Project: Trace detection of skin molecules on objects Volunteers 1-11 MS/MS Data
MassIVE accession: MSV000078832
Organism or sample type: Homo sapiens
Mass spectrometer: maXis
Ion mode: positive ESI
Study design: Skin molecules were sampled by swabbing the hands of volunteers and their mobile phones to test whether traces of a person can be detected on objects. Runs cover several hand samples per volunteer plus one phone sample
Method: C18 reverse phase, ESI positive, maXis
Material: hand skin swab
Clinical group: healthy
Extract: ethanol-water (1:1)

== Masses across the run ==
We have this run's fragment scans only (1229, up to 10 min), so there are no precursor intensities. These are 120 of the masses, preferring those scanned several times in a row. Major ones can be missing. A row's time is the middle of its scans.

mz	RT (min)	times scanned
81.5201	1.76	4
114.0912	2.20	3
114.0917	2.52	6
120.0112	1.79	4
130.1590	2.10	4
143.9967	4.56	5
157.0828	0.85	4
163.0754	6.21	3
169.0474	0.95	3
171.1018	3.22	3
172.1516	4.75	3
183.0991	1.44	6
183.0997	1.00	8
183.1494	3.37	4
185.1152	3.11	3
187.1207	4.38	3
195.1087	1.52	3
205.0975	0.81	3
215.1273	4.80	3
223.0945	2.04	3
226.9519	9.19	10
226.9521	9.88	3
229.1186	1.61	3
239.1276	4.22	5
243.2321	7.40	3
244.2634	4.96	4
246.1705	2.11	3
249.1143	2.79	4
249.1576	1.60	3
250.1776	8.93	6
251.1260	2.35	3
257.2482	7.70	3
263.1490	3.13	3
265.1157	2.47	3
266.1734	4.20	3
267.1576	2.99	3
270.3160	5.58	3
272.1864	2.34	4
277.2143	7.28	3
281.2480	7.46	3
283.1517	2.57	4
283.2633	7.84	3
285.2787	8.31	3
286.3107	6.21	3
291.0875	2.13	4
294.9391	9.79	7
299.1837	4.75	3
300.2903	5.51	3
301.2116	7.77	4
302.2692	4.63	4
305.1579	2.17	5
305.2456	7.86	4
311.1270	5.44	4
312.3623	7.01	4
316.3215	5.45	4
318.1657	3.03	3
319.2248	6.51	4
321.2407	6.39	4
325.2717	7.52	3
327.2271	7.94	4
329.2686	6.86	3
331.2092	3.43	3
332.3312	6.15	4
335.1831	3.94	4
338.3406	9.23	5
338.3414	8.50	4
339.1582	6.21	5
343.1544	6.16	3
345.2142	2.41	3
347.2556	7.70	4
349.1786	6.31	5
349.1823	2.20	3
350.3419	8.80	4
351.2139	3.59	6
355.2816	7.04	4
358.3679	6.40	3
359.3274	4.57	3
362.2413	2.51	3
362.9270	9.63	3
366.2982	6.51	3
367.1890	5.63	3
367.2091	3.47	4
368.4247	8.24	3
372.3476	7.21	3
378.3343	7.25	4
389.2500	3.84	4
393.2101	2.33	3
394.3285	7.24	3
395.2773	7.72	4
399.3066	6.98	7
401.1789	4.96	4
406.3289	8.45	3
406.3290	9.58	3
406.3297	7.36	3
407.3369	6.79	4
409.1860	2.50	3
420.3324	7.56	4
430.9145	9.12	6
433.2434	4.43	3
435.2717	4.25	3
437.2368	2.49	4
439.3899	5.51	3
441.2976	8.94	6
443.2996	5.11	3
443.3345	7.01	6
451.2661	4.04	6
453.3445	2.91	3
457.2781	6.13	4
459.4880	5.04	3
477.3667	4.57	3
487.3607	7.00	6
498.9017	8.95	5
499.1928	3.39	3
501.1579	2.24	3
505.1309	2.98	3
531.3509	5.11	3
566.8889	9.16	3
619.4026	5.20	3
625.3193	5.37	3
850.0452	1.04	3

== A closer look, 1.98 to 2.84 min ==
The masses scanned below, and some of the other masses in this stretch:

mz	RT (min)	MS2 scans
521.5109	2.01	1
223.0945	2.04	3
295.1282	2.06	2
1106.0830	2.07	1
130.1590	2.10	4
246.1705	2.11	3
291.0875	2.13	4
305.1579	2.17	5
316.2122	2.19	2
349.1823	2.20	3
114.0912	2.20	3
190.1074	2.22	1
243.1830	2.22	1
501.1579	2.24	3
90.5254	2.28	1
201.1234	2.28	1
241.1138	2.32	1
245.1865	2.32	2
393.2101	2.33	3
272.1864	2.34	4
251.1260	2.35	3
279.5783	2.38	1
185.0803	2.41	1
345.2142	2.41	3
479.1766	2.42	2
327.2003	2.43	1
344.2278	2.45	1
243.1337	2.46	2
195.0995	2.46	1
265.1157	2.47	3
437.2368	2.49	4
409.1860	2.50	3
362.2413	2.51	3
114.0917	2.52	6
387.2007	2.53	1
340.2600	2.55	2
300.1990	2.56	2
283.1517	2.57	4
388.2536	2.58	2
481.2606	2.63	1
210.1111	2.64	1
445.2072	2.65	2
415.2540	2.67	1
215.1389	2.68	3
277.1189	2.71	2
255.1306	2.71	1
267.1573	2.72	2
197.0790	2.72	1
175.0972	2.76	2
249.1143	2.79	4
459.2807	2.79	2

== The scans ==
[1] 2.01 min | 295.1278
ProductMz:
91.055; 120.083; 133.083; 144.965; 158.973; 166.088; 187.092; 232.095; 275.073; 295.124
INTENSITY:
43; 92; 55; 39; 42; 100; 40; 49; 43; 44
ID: Small ions: 91.055 C7H7+. No confident formula. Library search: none.

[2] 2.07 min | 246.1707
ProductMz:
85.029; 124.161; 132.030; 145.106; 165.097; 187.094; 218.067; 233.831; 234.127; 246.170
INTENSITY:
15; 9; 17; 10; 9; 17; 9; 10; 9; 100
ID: Precursor loses C3H9N to 187.094. Small ions: 85.029 C4H5O2+. No confident formula. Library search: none.

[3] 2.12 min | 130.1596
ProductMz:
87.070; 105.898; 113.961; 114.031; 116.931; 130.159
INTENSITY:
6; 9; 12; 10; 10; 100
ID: Ion formula probably C8H20N+.

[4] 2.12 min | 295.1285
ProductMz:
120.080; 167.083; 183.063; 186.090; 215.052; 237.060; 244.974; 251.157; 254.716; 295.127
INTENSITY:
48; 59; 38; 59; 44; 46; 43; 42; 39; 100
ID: Small ions: 120.080 C8H10N+. No confident formula. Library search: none.

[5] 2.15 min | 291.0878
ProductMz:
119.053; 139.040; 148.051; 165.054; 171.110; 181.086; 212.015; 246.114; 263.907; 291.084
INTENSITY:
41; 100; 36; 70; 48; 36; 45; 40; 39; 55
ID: Small ions: 139.040 C7H7O3+. No confident formula. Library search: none.

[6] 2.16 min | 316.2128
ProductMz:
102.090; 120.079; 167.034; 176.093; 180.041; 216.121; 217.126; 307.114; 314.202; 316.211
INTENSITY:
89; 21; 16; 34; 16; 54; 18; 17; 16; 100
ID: Ion formula probably C16H30NO5+. This scan alone may not settle the call. Some main peaks are unassigned, so the spectrum may be mixed.

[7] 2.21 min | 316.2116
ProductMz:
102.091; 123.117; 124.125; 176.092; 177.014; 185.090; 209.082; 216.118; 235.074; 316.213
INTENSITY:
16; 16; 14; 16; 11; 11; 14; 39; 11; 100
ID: Small ions: 123.117 C9H15+. No confident formula. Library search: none.

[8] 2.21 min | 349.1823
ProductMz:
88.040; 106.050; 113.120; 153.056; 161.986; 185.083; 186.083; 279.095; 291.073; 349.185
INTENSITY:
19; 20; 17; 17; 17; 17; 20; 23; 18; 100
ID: Small ions: 106.050 C3H8NO3+, 88.040 C3H6NO2+. No confident formula. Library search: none.

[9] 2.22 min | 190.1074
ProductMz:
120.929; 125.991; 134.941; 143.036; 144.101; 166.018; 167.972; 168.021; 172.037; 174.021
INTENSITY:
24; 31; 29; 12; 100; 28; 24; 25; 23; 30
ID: Ion formula probably C8H16NO4+. This scan alone may not settle the call. Some main peaks are unassigned, so the spectrum may be mixed.

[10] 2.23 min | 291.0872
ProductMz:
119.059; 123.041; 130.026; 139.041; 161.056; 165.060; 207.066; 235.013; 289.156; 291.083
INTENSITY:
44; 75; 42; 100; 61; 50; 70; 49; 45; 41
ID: Ion formula probably C15H15O6+. Some main peaks are unassigned, so the spectrum may be mixed.

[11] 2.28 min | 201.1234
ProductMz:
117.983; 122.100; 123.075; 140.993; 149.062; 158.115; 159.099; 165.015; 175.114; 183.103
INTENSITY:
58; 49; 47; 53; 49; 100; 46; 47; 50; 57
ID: Ion formula probably C9H17N2O3+. This scan alone may not settle the call. Some main peaks are unassigned, so the spectrum may be mixed.

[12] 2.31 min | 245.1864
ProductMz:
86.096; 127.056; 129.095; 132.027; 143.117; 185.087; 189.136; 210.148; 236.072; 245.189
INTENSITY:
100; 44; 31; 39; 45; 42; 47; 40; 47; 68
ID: Small ions: 86.096 C5H12N+. No confident formula. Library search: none.

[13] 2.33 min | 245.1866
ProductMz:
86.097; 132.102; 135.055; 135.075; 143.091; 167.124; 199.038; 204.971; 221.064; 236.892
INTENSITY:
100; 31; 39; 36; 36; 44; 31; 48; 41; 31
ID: Small ions: 132.102 C6H14NO2+, 86.097 C5H12N+. No confident formula. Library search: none.

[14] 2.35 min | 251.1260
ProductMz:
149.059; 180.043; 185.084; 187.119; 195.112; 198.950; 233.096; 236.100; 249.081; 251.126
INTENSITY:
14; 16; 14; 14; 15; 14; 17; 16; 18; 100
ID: No confident formula. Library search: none.

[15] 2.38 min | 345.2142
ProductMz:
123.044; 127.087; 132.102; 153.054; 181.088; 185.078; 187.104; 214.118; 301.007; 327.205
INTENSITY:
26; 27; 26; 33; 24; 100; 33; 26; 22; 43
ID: Small ions: 127.087 C6H11N2O+. No confident formula. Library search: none.

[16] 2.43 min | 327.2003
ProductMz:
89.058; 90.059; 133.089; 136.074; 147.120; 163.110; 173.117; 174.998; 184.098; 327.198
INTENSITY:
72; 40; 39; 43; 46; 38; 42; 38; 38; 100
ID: Ion formula probably C21H27O3+. This spectrum alone may not be enough to confirm it. Some main peaks are unassigned, so the spectrum may be mixed.

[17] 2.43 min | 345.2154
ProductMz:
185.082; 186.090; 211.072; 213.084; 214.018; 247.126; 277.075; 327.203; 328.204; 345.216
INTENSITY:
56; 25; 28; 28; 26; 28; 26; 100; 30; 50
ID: Precursor loses H2O to 327.203. No confident formula. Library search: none.

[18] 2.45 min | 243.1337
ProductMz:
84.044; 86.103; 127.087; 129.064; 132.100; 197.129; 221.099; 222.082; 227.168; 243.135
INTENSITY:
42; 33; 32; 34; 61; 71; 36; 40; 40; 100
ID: Small ions: 127.087 C6H11N2O+, 84.044 C4H6NO+. No confident formula. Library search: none.

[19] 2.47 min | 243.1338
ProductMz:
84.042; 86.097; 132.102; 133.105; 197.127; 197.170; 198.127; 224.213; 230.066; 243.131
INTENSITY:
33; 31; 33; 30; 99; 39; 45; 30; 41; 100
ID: Precursor loses CH2O2 to 197.127. Small ions: 132.102 C6H14NO2+, 86.097 C5H12N+. No confident formula. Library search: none.

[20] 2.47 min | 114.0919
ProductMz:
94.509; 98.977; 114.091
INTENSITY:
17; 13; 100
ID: Ion formula probably C6H12NO+. This scan alone may not settle the call.

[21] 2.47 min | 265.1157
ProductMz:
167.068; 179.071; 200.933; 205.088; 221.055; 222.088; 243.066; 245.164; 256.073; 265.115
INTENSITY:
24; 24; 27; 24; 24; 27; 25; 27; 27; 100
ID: No confident formula. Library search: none.

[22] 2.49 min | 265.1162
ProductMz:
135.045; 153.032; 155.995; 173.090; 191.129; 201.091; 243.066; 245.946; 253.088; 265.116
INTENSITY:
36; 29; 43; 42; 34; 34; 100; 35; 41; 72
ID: Ion formula probably C11H18N2NaO4+. Another ion of the same compound would help confirm this.

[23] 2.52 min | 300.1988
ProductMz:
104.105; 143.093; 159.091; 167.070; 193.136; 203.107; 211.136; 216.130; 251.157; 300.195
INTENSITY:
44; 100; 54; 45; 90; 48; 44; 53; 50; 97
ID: Ion formula probably C19H26NO2+. Some main peaks are unassigned, so the spectrum may be mixed.

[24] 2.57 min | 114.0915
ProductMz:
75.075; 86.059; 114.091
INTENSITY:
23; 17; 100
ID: The ion is C6H12NO+. This scan alone may not settle the call.

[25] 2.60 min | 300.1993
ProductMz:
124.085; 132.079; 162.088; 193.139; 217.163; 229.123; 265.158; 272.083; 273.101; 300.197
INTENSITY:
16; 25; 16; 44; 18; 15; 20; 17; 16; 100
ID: No confident formula. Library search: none.

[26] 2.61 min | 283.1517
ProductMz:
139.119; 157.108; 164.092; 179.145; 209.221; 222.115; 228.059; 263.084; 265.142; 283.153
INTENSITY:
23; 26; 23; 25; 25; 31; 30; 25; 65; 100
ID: Small ions: 157.108 C6H13N4O+. No confident formula. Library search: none.

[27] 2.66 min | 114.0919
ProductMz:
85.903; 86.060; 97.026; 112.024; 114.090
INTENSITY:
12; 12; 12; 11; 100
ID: Likely formula C6H11NO ([M+H]+, ion C6H12NO+).

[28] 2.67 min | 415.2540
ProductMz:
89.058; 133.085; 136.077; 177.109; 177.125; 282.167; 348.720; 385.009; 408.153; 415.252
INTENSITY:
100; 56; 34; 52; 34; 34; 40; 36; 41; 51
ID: Ion formula probably C18H39O10+. This scan alone may not settle the call. Some main peaks are unassigned, so the spectrum may be mixed.

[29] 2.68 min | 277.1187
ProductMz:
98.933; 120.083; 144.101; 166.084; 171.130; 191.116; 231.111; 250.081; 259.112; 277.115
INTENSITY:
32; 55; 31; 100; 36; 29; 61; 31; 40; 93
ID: Ion formula probably C12H18N2NaO4+.

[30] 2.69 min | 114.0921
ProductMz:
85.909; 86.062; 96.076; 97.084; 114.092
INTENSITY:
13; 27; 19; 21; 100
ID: The ion is C6H12NO+.

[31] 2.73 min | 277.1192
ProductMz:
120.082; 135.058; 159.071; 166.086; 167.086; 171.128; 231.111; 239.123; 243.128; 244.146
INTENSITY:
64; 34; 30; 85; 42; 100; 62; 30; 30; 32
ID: Precursor loses H2S to 243.128, CH2O2 to 231.111. No confident formula. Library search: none.

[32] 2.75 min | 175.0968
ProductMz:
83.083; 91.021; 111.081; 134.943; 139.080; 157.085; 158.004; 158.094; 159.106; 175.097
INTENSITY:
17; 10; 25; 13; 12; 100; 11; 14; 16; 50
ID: Ion formula probably C8H15O4+.
Assigned peaks: 175.097: precursor; 157.085: C8H13O3+; 111.081: C7H11O+

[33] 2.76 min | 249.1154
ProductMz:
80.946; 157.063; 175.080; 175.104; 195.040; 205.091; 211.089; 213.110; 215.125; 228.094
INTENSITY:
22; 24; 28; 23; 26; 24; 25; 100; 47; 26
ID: Precursor loses H2S to 215.125. No confident formula. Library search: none.

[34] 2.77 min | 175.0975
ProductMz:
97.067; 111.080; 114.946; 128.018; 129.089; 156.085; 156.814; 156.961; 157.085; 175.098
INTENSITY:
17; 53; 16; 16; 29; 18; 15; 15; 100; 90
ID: Precursor loses H2O to 157.085, CH2O2 + H2O to 111.080. Formula candidates: C8H15O4+, score 0.76. If right, neutral C8H14O4, [M+H]+. If C8H15O4+: assigned ions: 157.085 C8H13O3+, 111.080 C7H11O+. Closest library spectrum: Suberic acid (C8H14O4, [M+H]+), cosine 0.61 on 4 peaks; too weak to name it.

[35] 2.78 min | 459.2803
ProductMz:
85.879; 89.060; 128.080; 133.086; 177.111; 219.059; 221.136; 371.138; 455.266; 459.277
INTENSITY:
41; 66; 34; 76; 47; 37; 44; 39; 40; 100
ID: The ion is C20H43O11+. This scan alone may not settle the call. Some main peaks are unassigned, so the spectrum may be mixed.

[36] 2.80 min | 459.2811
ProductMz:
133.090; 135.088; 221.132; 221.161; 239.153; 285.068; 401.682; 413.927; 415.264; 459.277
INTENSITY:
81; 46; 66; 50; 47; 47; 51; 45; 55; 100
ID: Ion formula probably C20H43O11+. This scan alone may not settle the call. Some main peaks are unassigned, so the spectrum may be mixed.

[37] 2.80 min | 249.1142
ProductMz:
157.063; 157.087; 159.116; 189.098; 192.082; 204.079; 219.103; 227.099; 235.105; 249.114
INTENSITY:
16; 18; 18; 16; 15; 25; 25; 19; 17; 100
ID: Ion formula probably C14H17O4+. Some main peaks are unassigned, so the spectrum may be mixed.

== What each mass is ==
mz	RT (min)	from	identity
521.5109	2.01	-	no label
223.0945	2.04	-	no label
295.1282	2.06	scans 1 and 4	no label
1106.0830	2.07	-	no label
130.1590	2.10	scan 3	tentatively C8H20N+
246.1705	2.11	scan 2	no label
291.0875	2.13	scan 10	tentatively C15H15O6+ (the spectrum may be mixed)
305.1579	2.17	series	likely an ethoxylated polymer, one of a series 44.026 Da apart in neutral mass
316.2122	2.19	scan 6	tentatively C16H30NO5+ (the spectrum may be mixed)
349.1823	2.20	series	likely an ethoxylated polymer, one of a series 44.026 Da apart in neutral mass
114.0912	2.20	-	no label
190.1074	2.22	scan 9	tentatively C8H16NO4+ (the spectrum may be mixed)
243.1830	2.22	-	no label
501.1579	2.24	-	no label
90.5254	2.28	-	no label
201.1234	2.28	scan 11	tentatively C9H17N2O3+ (the spectrum may be mixed)
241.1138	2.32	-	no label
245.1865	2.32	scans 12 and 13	no label
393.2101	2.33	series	likely an ethoxylated polymer, one of a series 44.026 Da apart in neutral mass
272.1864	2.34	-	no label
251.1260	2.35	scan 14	no label
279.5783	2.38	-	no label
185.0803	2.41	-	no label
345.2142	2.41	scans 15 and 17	no label
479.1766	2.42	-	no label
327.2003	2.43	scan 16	tentatively C21H27O3+ (the spectrum may be mixed)
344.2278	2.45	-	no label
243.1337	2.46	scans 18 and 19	no label
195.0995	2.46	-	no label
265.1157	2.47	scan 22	tentatively C11H18N2NaO4+
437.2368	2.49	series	likely an ethoxylated polymer, one of a series 44.026 Da apart in neutral mass
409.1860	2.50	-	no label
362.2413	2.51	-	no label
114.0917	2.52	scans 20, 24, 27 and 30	probably C6H11NO [M+H]+
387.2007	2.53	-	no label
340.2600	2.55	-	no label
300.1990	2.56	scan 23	tentatively C19H26NO2+ (the spectrum may be mixed)
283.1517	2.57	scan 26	no label
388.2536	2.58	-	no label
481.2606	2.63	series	likely an ethoxylated polymer, one of a series 44.026 Da apart in neutral mass
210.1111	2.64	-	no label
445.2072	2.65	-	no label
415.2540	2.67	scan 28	tentatively C18H39O10+ (the spectrum may be mixed)
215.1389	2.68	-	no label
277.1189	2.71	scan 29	tentatively C12H18N2NaO4+
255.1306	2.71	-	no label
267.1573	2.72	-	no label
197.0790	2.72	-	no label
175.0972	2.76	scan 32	tentatively C8H15O4+
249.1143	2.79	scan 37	tentatively C14H17O4+ (the spectrum may be mixed)
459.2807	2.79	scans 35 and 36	probably C20H43O11+ (the spectrum may be mixed)